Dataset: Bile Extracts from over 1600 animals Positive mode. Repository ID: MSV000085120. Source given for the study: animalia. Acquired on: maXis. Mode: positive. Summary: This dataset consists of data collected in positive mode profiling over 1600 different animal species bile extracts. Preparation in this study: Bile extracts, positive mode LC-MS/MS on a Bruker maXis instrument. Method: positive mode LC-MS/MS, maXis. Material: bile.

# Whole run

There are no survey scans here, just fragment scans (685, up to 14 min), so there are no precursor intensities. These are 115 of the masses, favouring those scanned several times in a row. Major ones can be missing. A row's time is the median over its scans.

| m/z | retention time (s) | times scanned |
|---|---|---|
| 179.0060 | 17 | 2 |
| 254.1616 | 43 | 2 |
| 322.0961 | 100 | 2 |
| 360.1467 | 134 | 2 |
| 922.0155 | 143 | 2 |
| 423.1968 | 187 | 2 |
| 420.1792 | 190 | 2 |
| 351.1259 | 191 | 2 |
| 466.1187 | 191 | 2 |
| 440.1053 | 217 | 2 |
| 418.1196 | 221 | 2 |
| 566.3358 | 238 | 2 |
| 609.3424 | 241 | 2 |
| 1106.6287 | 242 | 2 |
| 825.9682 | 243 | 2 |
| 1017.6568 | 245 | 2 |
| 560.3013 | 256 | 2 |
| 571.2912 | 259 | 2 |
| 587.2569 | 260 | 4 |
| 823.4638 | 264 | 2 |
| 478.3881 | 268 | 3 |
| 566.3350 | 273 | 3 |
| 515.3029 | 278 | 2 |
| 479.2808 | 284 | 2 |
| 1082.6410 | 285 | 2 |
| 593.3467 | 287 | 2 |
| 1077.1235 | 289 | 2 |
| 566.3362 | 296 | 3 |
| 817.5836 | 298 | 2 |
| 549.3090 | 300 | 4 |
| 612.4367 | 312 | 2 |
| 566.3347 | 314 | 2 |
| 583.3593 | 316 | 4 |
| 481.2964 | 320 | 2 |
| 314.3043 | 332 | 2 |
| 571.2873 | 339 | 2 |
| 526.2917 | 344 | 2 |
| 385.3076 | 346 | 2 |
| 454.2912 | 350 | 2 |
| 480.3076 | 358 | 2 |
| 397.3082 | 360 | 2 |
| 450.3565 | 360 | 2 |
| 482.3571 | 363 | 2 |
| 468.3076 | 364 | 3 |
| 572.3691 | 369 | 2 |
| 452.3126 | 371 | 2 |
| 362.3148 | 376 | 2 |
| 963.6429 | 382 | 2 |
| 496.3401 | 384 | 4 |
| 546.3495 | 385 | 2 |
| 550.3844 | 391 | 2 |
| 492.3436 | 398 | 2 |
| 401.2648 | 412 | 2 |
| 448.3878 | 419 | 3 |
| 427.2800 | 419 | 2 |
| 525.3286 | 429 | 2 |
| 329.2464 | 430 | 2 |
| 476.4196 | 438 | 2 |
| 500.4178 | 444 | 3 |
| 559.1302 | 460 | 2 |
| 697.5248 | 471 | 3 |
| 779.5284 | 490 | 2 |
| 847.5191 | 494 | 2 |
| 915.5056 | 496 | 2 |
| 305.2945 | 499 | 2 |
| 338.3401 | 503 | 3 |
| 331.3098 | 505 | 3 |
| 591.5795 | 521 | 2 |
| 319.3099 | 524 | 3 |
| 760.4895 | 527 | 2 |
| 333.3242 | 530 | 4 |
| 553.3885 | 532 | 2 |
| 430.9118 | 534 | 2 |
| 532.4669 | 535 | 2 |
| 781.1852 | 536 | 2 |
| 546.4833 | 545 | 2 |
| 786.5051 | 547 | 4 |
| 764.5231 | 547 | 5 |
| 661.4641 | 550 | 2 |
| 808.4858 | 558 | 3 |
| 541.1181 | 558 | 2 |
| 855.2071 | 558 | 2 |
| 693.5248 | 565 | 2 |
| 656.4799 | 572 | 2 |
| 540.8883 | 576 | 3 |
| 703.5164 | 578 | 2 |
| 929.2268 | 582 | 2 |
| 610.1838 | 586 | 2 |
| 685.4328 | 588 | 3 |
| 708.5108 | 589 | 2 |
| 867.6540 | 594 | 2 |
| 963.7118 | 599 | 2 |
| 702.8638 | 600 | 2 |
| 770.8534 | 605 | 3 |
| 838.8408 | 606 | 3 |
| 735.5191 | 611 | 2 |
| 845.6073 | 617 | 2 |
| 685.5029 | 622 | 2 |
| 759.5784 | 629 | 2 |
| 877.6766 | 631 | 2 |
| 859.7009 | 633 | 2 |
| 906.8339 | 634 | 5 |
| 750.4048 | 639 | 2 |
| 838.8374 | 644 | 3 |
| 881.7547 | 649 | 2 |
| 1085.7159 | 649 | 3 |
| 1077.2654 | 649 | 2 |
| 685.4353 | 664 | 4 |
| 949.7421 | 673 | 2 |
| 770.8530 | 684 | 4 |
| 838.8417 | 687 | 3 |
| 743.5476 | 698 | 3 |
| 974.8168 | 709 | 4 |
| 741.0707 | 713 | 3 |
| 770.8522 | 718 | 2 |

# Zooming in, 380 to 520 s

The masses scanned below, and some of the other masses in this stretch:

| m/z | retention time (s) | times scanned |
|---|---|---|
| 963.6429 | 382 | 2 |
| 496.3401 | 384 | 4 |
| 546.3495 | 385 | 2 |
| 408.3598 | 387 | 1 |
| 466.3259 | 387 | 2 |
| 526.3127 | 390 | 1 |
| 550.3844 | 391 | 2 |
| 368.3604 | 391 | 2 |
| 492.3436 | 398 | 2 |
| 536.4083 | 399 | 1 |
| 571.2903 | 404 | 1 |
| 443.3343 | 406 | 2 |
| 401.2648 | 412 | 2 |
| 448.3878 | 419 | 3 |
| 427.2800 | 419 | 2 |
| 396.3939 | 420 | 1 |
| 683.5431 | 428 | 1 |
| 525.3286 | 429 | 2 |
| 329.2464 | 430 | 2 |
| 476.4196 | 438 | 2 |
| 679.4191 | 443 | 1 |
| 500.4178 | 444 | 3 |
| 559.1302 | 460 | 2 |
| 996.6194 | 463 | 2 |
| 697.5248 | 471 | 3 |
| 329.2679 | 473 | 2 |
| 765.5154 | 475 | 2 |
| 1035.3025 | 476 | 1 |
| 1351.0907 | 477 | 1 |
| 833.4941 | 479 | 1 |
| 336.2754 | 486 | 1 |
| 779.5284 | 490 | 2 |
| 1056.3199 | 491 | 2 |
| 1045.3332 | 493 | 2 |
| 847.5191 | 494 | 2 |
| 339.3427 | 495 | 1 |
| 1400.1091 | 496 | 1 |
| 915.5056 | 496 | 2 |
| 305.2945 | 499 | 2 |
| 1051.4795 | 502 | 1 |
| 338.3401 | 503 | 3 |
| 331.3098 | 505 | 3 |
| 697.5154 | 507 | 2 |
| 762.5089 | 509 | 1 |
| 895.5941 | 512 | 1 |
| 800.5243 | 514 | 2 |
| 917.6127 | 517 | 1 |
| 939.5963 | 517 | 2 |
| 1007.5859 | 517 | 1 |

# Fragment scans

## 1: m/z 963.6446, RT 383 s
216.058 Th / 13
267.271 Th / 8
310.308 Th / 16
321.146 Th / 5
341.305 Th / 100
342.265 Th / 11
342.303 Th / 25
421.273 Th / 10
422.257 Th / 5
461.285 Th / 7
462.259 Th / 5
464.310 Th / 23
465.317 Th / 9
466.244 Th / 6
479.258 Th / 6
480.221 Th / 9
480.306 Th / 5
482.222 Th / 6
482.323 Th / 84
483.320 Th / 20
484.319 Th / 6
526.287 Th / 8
Best ion formula, uncertain: C46H97N2O14P2+. This scan alone may not settle the call.
Peak assignments: 480.306 C23H47NO7P+ | 462.259 C22H41NO7P+ | 422.257 C20H42NO4P2+ | 342.265 C19H36NO4+ | 341.305 C21H41O3+ | 310.308 C20H40NO+

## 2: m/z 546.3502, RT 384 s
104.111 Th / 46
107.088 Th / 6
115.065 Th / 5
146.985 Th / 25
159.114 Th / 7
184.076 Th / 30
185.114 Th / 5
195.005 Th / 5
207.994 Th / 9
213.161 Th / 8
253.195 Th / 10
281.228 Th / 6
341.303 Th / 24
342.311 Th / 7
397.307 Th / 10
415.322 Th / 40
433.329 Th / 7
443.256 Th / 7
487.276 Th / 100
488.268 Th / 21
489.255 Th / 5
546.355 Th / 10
Ion C26H54NNaO7P+, likely [M+Na]+ of C26H54NO7P; structure open. Class: Glycerophospholipids.
Peak assignments: 546.355 C26H54NNaO7P+ precursor | 487.276 C23H45NaO7P+ loss of C3H9N | 341.303 C21H41O3+ | 281.228 C21H29+ | 253.195 C19H25+ | 185.114 C8H18NaO3+ | 184.076 C12H10NO+ | 146.985 C4H4O4P+

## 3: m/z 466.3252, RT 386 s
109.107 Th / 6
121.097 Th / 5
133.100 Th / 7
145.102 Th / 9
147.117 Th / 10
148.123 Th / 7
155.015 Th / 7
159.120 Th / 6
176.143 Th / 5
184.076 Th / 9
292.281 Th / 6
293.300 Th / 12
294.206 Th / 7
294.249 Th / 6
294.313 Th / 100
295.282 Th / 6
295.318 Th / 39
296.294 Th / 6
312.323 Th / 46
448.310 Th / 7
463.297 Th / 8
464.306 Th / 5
Composition C23H49NO6P+; not identified further. This scan alone may not settle the call.
Peak assignments: 296.294 C19H38NO+ | 294.313 C20H40N+ | 176.143 C12H18N+ | 147.117 C11H15+ | 145.102 C11H13+ | 133.100 C10H13+

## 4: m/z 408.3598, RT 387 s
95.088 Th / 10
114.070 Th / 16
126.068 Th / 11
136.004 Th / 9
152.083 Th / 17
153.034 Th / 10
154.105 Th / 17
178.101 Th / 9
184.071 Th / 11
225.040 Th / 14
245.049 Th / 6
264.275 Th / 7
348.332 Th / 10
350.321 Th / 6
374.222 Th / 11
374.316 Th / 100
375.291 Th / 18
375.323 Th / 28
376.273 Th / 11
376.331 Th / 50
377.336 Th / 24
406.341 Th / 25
Best ion formula, uncertain: C24H46N3O2+. This scan alone may not settle the call.
Peak assignments: 376.331 C23H42N3O+ loss of CH4O | 375.323 C23H41N3O+• | 374.316 C23H40N3O+ | 152.083 C9H12O2+•

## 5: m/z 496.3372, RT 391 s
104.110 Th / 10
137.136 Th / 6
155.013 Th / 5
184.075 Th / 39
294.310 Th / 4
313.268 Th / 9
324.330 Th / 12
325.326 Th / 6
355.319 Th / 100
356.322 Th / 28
Best ion formula, uncertain: C24H51NO7P+. Class: Glycerophospholipids. This scan alone may not settle the call.
Peak assignments: 355.319 C22H43O3+

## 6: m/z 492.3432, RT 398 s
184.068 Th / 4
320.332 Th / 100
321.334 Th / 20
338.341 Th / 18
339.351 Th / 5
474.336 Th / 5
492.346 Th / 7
Probably LPE O-20:2, C25H50NO6P, as [M+H]+.
Peak assignments: 492.346 C25H51NO6P+ precursor | 474.336 C25H49NO5P+ loss of H2O | 338.341 C22H44NO+ | 320.332 C22H42N+

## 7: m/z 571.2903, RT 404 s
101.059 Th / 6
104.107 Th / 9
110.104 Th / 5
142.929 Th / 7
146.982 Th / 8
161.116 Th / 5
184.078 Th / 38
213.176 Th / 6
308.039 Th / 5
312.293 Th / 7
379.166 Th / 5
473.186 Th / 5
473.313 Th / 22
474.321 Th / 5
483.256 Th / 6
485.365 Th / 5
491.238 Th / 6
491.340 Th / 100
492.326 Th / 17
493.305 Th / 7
Composition C27H48NaO9S+; not identified further. This scan alone may not settle the call. Much of the strong signal is not assigned to this ion.

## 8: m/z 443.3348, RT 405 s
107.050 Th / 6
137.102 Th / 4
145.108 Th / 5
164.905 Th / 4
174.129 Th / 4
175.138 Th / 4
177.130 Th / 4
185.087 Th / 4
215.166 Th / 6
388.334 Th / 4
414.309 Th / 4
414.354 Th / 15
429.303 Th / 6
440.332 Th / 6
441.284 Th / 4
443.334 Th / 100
Fragments with one fitting formula: 174.129 C12H16N+, 107.050 C7H7O+. No formula scored well. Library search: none.

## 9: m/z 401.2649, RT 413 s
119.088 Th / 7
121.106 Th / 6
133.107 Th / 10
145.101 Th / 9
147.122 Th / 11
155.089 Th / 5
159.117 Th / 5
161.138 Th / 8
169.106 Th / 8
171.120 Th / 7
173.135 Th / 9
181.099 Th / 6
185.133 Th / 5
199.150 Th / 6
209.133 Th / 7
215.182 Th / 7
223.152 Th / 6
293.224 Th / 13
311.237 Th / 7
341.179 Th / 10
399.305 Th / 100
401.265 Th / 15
Best ion formula, uncertain: C23H38NaO4+. This scan alone may not settle the call. Much of the strong signal is not assigned to this ion.

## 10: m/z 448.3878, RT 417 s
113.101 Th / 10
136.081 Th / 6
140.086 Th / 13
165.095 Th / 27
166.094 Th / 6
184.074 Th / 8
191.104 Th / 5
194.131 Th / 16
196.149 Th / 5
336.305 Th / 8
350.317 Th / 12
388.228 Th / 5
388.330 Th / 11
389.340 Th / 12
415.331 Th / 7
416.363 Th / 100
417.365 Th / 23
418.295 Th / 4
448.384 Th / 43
Losses from the precursor: CH4O to 416.363. Formula candidates: C27H50N3O2+, score 0.09. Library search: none.

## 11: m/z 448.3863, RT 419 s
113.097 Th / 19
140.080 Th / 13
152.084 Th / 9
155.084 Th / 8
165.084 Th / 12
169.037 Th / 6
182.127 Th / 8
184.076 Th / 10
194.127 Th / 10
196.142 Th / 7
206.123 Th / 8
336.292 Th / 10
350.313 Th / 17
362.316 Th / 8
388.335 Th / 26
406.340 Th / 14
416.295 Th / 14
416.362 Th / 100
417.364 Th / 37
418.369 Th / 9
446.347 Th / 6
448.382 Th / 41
Losses from the precursor: CH4O to 416.362, C3H6 to 406.340. No formula scored well. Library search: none.

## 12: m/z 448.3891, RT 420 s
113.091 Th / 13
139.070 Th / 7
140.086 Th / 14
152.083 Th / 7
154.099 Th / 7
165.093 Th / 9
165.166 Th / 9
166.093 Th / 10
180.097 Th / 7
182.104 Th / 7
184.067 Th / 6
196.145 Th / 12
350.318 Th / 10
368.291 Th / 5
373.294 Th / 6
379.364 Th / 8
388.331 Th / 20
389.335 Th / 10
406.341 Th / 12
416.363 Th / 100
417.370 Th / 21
Losses from the precursor: CH4O to 416.363, C3H6 to 406.341. Formula candidates: C27H50N3O2+, score 0.17. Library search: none.

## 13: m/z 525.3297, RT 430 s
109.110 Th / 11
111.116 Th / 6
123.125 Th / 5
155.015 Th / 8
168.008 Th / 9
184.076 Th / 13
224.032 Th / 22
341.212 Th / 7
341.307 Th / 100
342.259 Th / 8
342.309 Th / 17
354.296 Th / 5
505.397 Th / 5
Best ion formula, uncertain: C27H51NaO6P+. Another ion of the same compound would help confirm this.

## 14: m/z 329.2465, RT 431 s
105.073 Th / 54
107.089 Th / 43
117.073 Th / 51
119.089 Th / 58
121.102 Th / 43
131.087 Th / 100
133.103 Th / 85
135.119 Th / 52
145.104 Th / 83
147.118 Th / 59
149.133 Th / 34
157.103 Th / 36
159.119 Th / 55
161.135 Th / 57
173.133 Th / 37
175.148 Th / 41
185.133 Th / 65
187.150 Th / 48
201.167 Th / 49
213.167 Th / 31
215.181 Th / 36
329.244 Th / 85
Composition C22H33O2+; not identified further. This scan alone may not settle the call. Much of the strong signal is not assigned to this ion.

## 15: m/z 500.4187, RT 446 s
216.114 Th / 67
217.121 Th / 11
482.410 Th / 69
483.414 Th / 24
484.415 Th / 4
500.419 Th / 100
Losses from the precursor: H2O to 482.410. Formula candidates: C31H54N3O2+, score 0.62. If right, neutral C31H53N3O2, [M+H]+. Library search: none.

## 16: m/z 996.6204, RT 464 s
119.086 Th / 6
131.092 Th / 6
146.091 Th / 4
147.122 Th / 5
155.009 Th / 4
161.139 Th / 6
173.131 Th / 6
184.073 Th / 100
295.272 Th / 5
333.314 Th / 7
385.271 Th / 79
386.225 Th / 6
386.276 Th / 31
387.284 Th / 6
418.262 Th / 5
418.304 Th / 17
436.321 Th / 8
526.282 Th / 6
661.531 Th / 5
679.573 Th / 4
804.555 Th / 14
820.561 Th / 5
Fragments with one fitting formula: 161.139 C6H17N4O+, 119.086 C9H11+. No formula scored well. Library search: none.

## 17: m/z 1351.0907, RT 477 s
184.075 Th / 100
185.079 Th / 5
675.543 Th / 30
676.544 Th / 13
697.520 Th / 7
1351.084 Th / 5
Best ion formula, uncertain: C74H151N4O12P2+. The selected precursor is its M+1 isotope peak.

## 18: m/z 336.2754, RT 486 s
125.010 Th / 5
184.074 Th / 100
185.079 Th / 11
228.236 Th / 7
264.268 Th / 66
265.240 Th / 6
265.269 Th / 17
No formula scored well. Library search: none.

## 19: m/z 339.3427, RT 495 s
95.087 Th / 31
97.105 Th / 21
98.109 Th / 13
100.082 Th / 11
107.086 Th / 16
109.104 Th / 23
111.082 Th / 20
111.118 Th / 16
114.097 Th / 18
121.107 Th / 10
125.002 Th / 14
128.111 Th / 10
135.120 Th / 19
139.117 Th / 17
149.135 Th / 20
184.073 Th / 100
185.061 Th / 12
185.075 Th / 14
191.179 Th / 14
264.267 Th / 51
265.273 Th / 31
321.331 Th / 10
Fragments with one fitting formula: 111.118 C8H15+, 107.086 C8H11+. No formula scored well. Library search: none.

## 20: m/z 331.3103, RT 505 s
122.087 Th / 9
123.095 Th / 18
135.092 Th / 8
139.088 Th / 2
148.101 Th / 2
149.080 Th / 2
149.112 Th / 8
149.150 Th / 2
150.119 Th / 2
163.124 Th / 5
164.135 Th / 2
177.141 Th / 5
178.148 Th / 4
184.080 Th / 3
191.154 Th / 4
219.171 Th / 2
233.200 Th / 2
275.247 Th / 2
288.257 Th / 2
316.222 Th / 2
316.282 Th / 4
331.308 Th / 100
Best ion formula, uncertain: C22H39N2+.

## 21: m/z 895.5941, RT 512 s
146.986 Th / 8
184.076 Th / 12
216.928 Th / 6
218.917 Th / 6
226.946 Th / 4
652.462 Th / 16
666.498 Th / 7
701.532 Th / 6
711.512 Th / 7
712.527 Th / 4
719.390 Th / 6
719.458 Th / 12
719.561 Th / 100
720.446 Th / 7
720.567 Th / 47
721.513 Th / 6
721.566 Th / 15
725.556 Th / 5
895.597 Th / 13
Best ion formula, uncertain: C50H85N2NaO8P+. Another ion of the same compound would help confirm this.
Peak assignments: 895.597 C50H85N2NaO8P+ precursor | 226.946 C4HN2NaO6P+ | 184.076 C12H10NO+

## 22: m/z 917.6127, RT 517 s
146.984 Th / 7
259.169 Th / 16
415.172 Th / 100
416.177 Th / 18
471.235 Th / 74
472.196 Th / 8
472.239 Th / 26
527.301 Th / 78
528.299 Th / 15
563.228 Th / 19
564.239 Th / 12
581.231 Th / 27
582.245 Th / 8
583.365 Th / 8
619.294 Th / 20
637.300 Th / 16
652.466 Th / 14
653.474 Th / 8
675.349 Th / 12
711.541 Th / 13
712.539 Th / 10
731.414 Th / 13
[M+H]+ of C56H84O10; best candidate, uncertain: CC(C)(C)c1cc(CCC(=O)OCC(CO)(COC(=O)CCc2cc(C(C)(C)C)c(O)c(C(C)(C)C)c2)COC(=O)CCc2cc(C(C)(C)C)c(O)c(C(C)(C)C)c2)cc(C(C)(C)C)c1O. This scan alone may not settle the call.
Structure candidates for C56H84O10 [M+H]+, most likely first: 68% CC(C)(C)c1cc(CCC(=O)OCC(CO)(COC(=O)CCc2cc(C(C)(C)C)c(O)c(C(C)(C)C)c2)COC(=O)CCc2cc(C(C)(C)C)c(O)c(C(C)(C)C)c2)cc(C(C)(C)C)c1O | 32% none of these
Peak assignments: 731.414 C44H59O9+ | 711.541 C41H75O9+ | 675.349 C40H51O9+ | 653.474 C41H65O6+ | 652.466 C41H64O6+• | 637.300 C36H45O10+ | 619.294 C36H43O9+ | 583.365 C35H51O7+ | 563.228 C32H35O9+ | 527.301 C31H43O7+ | 471.235 C27H35O7+ | 415.172 C23H27O7+ | 259.169 C17H23O2+

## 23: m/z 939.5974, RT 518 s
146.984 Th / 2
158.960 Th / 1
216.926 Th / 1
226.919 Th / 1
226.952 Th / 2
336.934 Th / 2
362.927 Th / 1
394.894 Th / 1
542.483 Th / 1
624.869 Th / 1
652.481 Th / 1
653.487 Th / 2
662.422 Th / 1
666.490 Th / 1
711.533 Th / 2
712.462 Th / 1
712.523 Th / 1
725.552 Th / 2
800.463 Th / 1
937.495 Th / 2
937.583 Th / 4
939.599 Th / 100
Comes out with scan 22, and the two masses fit one molecule, C56H84O10, as [M+H]+ there and [M+Na]+ here. Going by this scan only: Best ion formula, uncertain: C51H88O13P+. This scan alone may not settle the call.

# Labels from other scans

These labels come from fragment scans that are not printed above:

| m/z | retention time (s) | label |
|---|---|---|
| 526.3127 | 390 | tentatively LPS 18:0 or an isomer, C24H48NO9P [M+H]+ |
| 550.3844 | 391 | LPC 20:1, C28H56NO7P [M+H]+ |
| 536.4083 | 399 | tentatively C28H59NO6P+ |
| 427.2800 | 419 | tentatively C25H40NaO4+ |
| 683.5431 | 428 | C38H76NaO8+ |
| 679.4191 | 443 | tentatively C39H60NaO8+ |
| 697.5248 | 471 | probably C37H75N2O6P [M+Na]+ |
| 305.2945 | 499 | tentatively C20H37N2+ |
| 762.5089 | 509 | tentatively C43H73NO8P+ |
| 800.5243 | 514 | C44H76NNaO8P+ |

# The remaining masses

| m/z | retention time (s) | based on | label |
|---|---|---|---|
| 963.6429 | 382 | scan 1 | tentatively C46H97N2O14P2+ |
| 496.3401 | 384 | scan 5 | tentatively C24H51NO7P+ |
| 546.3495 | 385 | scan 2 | probably C26H54NO7P [M+Na]+ |
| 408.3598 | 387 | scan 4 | tentatively C24H46N3O2+ |
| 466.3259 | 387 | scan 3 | probably C23H49NO6P+ |
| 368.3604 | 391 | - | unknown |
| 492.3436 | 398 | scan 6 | likely LPE O-20:2, C25H50NO6P [M+H]+ |
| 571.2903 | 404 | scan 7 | probably C27H48NaO9S+ (the spectrum may be mixed) |
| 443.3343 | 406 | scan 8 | unknown |
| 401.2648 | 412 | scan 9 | tentatively C23H38NaO4+ (the spectrum may be mixed) |
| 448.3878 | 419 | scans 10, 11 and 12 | unknown |
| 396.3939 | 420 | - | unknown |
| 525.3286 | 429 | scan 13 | tentatively C27H51NaO6P+ |
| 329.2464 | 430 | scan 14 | probably C22H33O2+ (the spectrum may be mixed) |
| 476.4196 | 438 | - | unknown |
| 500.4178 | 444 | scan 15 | unknown |
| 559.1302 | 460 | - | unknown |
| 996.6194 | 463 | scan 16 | unknown |
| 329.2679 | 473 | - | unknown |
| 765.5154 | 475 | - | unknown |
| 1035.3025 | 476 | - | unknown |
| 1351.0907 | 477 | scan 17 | perhaps an isotope peak of C74H151N4O12P2+ |
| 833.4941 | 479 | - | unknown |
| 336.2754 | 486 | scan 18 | unknown |
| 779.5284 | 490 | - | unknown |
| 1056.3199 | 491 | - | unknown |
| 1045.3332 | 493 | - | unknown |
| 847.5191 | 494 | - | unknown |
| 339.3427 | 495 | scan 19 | unknown |
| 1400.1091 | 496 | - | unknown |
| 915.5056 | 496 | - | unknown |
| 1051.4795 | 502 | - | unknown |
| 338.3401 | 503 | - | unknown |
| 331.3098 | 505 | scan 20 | tentatively C22H39N2+ |
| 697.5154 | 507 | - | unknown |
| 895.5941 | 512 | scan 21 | tentatively C50H85N2NaO8P+ |
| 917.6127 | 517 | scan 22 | tentatively CC(C)(C)c1cc(CCC(=O)OCC(CO)(COC(=O)CCc2cc(C(C)(C)C)c(O)c(C(C)(C)C)c2)COC(=O)CCc2cc(C(C)(C)C)c(O)c(C(C)(C)C)c2)cc(C(C)(C)C)c1O, C56H84O10 [M+H]+, usually a lab contaminant |
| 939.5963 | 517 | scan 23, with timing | tentatively C51H88O13P+, though it may just be [M+Na]+ of the molecule that gives 917.6127 (C56H84O10), usually a lab contaminant |
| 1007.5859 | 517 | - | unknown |